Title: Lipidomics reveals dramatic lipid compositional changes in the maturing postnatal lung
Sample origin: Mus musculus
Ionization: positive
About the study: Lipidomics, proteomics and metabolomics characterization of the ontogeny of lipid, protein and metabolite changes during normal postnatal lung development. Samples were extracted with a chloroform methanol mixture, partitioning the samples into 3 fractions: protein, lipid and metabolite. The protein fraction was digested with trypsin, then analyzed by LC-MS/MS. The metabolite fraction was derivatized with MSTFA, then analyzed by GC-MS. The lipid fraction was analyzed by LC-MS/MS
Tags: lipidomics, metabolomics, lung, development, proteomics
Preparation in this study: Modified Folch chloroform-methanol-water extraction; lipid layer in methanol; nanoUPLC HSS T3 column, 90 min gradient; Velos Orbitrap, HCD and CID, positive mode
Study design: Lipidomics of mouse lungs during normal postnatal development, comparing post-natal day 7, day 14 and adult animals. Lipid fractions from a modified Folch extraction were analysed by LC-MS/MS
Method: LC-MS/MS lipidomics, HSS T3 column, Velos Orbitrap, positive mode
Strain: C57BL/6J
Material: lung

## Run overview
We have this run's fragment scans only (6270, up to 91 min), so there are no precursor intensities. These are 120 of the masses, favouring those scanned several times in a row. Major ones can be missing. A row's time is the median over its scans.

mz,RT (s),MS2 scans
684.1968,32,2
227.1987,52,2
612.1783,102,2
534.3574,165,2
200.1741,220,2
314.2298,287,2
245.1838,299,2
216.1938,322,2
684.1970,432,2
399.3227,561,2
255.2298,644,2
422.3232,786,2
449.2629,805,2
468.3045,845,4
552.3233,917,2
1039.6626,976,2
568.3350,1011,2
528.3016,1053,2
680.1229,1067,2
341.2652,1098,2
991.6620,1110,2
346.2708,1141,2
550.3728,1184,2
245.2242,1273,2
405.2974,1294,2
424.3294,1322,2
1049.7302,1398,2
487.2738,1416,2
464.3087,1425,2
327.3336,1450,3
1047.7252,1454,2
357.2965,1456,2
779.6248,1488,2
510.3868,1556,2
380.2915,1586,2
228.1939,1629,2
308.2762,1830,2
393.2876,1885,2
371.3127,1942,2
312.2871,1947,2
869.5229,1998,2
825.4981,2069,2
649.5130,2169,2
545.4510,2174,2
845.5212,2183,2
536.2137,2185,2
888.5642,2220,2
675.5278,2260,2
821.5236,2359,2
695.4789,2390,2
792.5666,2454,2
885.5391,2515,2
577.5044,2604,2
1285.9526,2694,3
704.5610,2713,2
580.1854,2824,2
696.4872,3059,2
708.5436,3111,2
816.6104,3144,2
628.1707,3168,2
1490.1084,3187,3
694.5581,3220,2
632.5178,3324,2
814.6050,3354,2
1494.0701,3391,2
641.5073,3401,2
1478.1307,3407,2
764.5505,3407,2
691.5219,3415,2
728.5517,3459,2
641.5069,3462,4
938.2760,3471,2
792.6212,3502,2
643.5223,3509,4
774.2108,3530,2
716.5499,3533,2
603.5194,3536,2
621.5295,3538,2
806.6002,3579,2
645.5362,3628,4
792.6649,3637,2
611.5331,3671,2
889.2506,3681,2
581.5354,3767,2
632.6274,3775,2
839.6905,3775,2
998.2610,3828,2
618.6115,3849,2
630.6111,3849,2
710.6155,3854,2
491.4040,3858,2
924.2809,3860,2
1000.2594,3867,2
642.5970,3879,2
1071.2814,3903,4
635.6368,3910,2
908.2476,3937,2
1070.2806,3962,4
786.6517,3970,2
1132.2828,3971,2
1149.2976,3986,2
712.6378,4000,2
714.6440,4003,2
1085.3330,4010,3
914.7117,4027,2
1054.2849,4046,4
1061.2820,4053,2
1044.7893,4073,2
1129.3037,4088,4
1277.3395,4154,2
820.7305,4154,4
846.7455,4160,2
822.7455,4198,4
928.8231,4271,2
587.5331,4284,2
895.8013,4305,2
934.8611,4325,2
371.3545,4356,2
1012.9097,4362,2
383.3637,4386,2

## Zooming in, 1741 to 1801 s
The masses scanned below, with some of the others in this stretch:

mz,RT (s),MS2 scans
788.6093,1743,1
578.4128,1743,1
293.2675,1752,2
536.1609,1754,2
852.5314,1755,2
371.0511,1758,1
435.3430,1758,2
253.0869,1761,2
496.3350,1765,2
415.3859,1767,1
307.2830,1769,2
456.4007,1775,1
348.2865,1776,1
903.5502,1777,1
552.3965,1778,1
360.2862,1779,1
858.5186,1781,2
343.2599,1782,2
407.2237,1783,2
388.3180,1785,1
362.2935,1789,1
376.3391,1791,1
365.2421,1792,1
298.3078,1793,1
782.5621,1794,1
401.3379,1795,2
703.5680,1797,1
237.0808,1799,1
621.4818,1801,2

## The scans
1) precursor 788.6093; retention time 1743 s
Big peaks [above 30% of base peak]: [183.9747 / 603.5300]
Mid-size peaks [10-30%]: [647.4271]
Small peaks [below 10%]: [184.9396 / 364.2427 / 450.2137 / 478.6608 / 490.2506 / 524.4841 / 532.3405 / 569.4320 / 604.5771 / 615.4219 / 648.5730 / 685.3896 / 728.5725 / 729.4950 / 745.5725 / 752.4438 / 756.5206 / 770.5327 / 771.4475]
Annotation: Tentatively the lipid PA 41:2 (C44H83O8P, [M+NH4]+). Estimated probability 0.58.
Fragment ions:
603.5300 C39H71O4+

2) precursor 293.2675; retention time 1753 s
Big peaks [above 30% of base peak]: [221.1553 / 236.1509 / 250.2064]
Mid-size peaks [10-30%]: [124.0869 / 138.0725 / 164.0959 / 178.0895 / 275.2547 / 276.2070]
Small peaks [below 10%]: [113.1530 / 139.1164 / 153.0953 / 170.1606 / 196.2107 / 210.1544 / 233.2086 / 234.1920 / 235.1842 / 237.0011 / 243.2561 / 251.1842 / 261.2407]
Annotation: Composition C17H33N4+; not identified further. A better scan would help confirm this. Some main peaks are unassigned, so the spectrum may be mixed.

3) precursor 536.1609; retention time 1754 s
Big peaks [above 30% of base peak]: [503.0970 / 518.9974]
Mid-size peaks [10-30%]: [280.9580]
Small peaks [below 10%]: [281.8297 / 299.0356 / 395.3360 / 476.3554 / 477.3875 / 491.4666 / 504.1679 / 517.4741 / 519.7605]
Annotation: Likely siloxane background ion. A better scan would help confirm this. Estimated probability 0.93.

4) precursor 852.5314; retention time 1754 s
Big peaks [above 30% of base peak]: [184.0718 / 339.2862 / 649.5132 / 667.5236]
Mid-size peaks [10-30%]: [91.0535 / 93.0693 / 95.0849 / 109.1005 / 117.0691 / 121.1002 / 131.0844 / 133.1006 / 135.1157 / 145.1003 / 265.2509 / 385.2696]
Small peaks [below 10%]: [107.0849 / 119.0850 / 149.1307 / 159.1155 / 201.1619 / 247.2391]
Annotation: Ion C46H79NO11P+, likely [M+H]+ of C46H78NO11P; structure open. Estimated probability 0.84.
Fragment ions:
91.0535 C7H7+
93.0693 C7H9+
95.0849 C7H11+
107.0849 C8H11+
109.1005 C8H13+
117.0691 C9H9+
119.0850 C9H11+
121.1002 C9H13+
131.0844 C10H11+
133.1006 C10H13+
135.1157 C10H15+
145.1003 C11H13+
149.1307 C11H17+
159.1155 C12H15+
184.0718 C5H15NO4P+
201.1619 C15H21+
265.2509 C18H33O+
339.2862 C21H39O3+

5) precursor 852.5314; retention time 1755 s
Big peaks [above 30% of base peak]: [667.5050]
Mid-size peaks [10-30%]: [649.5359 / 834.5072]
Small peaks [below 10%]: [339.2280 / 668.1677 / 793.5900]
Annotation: Ion C46H79NO11P+, likely [M+H]+ of C46H78NO11P; structure open. A better scan would help confirm this. Estimated probability 0.78.
Fragment ions:
649.5359 C40H73O6+
667.5050 C42H70NO3P+•

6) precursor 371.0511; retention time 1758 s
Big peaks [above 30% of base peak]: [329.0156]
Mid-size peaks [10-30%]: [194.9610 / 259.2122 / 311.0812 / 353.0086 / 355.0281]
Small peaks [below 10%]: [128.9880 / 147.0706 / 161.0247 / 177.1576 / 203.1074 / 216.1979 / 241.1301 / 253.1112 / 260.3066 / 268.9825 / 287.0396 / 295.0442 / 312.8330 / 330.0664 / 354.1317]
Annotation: Likely metal adduct ion. A better scan would help confirm this. Estimated probability 0.76.

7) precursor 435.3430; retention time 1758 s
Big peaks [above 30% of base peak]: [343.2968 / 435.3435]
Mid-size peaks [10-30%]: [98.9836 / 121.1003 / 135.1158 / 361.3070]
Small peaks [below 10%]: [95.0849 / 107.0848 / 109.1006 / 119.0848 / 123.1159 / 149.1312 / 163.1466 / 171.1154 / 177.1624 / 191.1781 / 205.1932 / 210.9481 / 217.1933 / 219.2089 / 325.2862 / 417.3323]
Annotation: Ion C27H47O4+, likely [M+H]+ of C27H46O4; structure open. Estimated probability 0.99. Likely class: Glycerolipids.
Fragment ions:
95.0849 C7H11+
107.0848 C8H11+
109.1006 C8H13+
119.0848 C9H11+
121.1003 C9H13+
123.1159 C9H15+
135.1158 C10H15+
149.1312 C11H17+
163.1466 C12H19+
177.1624 C13H21+
191.1781 C14H23+
205.1932 C15H25+
217.1933 C16H25+
219.2089 C16H27+
325.2862 C24H37+
343.2968 C24H39O+ loss of C3H8O3
361.3070 C24H41O2+ loss of C3H6O2
417.3323 C27H45O3+ loss of H2O
435.3435 C27H47O4+ (precursor)

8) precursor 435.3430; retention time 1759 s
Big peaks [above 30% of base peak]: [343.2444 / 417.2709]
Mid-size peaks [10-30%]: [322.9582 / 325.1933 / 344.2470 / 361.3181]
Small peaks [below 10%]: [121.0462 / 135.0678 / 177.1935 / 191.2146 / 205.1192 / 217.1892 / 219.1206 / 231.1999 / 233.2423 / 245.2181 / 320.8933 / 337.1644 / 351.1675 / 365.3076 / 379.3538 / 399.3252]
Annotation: Composition C27H47O4+; not identified further. A better scan would help confirm this. Some main peaks are unassigned, so the spectrum may be mixed.

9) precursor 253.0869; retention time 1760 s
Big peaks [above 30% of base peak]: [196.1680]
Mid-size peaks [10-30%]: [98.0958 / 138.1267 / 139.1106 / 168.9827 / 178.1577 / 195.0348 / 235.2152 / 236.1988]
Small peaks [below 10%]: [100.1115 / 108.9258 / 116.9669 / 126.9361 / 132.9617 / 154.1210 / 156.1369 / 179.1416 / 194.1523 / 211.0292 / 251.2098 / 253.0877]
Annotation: Small ions: 139.1106 C9H15O+.

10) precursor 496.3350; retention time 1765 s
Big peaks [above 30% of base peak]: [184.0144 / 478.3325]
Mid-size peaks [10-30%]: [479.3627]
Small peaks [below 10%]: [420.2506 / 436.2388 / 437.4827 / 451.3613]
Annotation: Ion formula probably C24H51NO7P+.

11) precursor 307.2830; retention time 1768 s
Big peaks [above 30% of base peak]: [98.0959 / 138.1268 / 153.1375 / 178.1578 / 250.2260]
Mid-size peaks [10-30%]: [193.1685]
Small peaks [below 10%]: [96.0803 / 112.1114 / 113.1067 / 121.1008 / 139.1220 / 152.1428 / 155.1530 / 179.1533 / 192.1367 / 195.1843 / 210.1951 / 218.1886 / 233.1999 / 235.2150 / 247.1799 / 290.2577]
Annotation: Ion C18H35N4+, likely [M+H]+ of C18H34N4; structure open. Estimated probability 0.99.
Fragment ions:
98.0959 C6H12N+
112.1114 C7H14N+ loss of C11H21N3
138.1268 C9H16N+ loss of C9H19N3
139.1220 C8H15N2+ loss of C10H20N2
153.1375 C9H17N2+ loss of C9H18N2
178.1578 C12H20N+ loss of C6H15N3
179.1533 C11H19N2+ loss of C7H16N2
193.1685 C12H21N2+ loss of C6H14N2
195.1843 C12H23N2+ loss of C6H12N2
218.1886 C15H24N+ loss of C3H11N3
235.2150 C15H27N2+ loss of C3H8N2
250.2260 C15H28N3+ loss of C3H7N
290.2577 C18H32N3+ loss of NH3
Chance of each structure for C18H34N4 [M+H]+:
CC1(C)CC(=NN=C2CC(C)(C)NC(C)(C)C2)CC(C)(C)N1 22%
CCC1CC(=NN=C2CC(C)(C)NC(C)(C)C2)CC(C)(C)N1 9%
none of these 69%

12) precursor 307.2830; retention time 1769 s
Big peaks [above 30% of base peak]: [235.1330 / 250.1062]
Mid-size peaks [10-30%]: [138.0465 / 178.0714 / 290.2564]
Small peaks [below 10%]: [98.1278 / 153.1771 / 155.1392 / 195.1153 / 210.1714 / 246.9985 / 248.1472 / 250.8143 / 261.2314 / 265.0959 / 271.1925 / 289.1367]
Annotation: Composition C18H35N4+; not identified further. A better scan would help confirm this. Some main peaks are unassigned, so the spectrum may be mixed.

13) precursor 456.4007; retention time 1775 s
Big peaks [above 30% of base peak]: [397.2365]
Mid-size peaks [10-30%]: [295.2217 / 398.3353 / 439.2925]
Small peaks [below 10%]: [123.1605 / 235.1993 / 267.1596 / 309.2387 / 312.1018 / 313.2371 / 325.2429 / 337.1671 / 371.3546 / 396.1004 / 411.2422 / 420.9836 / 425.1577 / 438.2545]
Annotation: Composition C27H54NO4+; not identified further. A better scan would help confirm this. Some main peaks are unassigned, so the spectrum may be mixed.

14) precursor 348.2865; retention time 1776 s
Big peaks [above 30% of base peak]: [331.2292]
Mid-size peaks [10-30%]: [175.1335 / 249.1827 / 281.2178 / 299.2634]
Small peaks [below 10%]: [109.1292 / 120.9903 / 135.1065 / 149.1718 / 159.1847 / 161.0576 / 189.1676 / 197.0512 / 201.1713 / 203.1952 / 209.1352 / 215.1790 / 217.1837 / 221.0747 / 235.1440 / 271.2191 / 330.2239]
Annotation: Ion formula probably C22H38NO2+. Some main peaks are unassigned, so the spectrum may be mixed.

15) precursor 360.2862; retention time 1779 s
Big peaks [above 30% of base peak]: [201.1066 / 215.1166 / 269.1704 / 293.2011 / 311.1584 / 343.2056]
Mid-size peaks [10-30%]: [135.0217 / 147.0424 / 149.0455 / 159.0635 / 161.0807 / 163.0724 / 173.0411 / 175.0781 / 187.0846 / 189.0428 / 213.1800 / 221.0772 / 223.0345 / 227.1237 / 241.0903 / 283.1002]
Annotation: Ion formula probably C23H38NO2+. This ion alone may not settle the call. Some main peaks are unassigned, so the spectrum may be mixed.

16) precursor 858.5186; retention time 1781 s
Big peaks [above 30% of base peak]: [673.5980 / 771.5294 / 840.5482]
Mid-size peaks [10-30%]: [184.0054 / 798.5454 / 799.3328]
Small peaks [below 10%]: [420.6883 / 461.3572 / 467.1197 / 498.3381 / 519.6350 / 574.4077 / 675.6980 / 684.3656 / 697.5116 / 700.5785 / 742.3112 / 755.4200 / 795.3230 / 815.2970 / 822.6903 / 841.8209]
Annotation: Composition C46H78NNaO10P+; not identified further. A better scan would help confirm this. Some main peaks are unassigned, so the spectrum may be mixed.

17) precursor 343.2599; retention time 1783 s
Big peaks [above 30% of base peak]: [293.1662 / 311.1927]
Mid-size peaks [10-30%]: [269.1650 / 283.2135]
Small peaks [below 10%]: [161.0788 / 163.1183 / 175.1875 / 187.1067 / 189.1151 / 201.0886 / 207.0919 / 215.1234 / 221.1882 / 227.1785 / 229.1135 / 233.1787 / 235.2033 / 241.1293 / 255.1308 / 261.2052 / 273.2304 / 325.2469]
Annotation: Composition C23H35O2+; not identified further. A better scan would help confirm this. Some main peaks are unassigned, so the spectrum may be mixed.

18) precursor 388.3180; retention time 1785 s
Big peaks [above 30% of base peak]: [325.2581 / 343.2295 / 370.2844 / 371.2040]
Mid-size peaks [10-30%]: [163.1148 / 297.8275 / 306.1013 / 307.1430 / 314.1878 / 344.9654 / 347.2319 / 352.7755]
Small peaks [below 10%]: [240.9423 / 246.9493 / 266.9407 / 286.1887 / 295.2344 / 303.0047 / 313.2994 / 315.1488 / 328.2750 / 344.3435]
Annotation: Ion formula probably C25H42NO2+. Some main peaks are unassigned, so the spectrum may be mixed.

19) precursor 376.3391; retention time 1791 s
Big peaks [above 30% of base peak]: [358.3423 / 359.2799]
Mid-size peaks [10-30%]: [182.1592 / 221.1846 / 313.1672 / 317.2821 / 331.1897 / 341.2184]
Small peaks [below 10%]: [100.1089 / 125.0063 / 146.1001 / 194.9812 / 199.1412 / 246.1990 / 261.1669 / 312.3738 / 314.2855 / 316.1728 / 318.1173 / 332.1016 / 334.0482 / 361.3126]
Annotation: Ion formula probably C21H46NO4+. A better scan would help confirm this. Some main peaks are unassigned, so the spectrum may be mixed.

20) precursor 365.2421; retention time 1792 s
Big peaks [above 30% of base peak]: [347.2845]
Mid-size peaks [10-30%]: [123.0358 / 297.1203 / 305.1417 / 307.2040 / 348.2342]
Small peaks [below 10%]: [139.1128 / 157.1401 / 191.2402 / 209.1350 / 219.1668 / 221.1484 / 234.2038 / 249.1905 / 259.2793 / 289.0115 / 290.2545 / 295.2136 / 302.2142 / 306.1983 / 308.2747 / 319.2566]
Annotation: Ion formula probably C23H34NaO2+. This ion alone may not settle the call. Some main peaks are unassigned, so the spectrum may be mixed.

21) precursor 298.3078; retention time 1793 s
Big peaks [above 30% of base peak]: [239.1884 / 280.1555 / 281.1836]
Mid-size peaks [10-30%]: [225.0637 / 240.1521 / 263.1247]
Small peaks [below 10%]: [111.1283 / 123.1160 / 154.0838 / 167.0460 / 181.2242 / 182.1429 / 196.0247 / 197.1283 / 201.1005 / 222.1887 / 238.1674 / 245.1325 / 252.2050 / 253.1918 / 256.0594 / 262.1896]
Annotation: Ion formula probably C19H40NO+. Some main peaks are unassigned, so the spectrum may be mixed.

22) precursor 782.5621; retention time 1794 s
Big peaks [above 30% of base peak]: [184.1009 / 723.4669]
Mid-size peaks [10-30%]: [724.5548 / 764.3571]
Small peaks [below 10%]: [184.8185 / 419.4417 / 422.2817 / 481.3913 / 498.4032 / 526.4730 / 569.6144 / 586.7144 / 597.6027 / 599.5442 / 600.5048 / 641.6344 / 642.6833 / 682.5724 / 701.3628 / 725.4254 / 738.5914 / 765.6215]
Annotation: Ion formula probably C44H81NO8P+.

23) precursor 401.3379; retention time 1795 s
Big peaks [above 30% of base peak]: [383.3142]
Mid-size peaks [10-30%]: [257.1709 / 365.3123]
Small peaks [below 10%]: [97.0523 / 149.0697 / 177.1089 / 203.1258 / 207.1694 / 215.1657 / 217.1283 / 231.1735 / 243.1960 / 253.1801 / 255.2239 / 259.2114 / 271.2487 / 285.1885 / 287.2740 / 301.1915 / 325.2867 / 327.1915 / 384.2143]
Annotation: Composition C27H45O2+; not identified further. A better scan would help confirm this. Some main peaks are unassigned, so the spectrum may be mixed.

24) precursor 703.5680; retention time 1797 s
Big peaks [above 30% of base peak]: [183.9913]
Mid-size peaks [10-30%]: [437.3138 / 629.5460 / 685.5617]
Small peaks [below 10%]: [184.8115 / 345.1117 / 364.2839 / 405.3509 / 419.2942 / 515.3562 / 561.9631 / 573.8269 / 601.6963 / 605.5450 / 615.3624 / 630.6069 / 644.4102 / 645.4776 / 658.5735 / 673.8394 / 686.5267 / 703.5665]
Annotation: Ion formula probably C39H80N2O6P+. Estimated probability 0.70.
Fragment ions:
183.9913 C7H5O4P+•
703.5665 C39H80N2O6P+ (precursor)

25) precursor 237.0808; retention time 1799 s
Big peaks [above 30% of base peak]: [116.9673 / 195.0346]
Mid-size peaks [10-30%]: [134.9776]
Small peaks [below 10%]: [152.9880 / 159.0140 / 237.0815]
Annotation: Likely inorganic or metal-containing ion. Estimated probability 0.93.

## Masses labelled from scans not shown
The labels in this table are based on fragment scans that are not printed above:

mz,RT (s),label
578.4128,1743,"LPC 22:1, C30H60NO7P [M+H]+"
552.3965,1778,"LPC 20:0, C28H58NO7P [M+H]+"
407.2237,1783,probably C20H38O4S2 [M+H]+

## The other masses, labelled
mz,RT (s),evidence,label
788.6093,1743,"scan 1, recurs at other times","tentatively PA 41:2, C44H83O8P [M+NH4]+ (perhaps background, or a peak's tail)"
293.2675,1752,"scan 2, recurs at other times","probably C17H33N4+ (the spectrum may be mixed) (perhaps background, or a peak's tail)"
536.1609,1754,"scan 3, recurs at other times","probably a siloxane background ion (perhaps background, or a peak's tail)"
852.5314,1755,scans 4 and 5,probably C46H78NO11P [M+H]+
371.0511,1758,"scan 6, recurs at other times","probably a metal adduct ion (perhaps background, or a peak's tail)"
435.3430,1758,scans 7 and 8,probably C27H46O4 [M+H]+
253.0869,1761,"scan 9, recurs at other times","unassigned (perhaps background, or a peak's tail)"
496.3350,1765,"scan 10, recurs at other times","tentatively C24H51NO7P+ (perhaps background, or a peak's tail)"
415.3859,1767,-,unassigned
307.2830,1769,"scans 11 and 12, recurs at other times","probably C18H34N4 [M+H]+ (perhaps background, or a peak's tail)"
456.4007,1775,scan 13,probably C27H54NO4+ (the spectrum may be mixed)
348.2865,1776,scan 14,tentatively C22H38NO2+ (the spectrum may be mixed)
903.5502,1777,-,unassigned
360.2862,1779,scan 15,tentatively C23H38NO2+ (the spectrum may be mixed)
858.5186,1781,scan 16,probably C46H78NNaO10P+ (the spectrum may be mixed)
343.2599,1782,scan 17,probably C23H35O2+ (the spectrum may be mixed)
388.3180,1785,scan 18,tentatively C25H42NO2+ (the spectrum may be mixed)
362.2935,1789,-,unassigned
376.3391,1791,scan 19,tentatively C21H46NO4+ (the spectrum may be mixed)
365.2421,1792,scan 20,tentatively C23H34NaO2+ (the spectrum may be mixed)
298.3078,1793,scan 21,tentatively C19H40NO+ (the spectrum may be mixed)
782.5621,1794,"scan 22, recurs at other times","tentatively C44H81NO8P+ (perhaps background, or a peak's tail)"
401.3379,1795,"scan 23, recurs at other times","probably C27H45O2+ (the spectrum may be mixed) (perhaps background, or a peak's tail)"
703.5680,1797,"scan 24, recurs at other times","tentatively C39H80N2O6P+ (perhaps background, or a peak's tail)"
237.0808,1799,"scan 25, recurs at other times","probably an inorganic or metal-containing ion (perhaps background, or a peak's tail)"
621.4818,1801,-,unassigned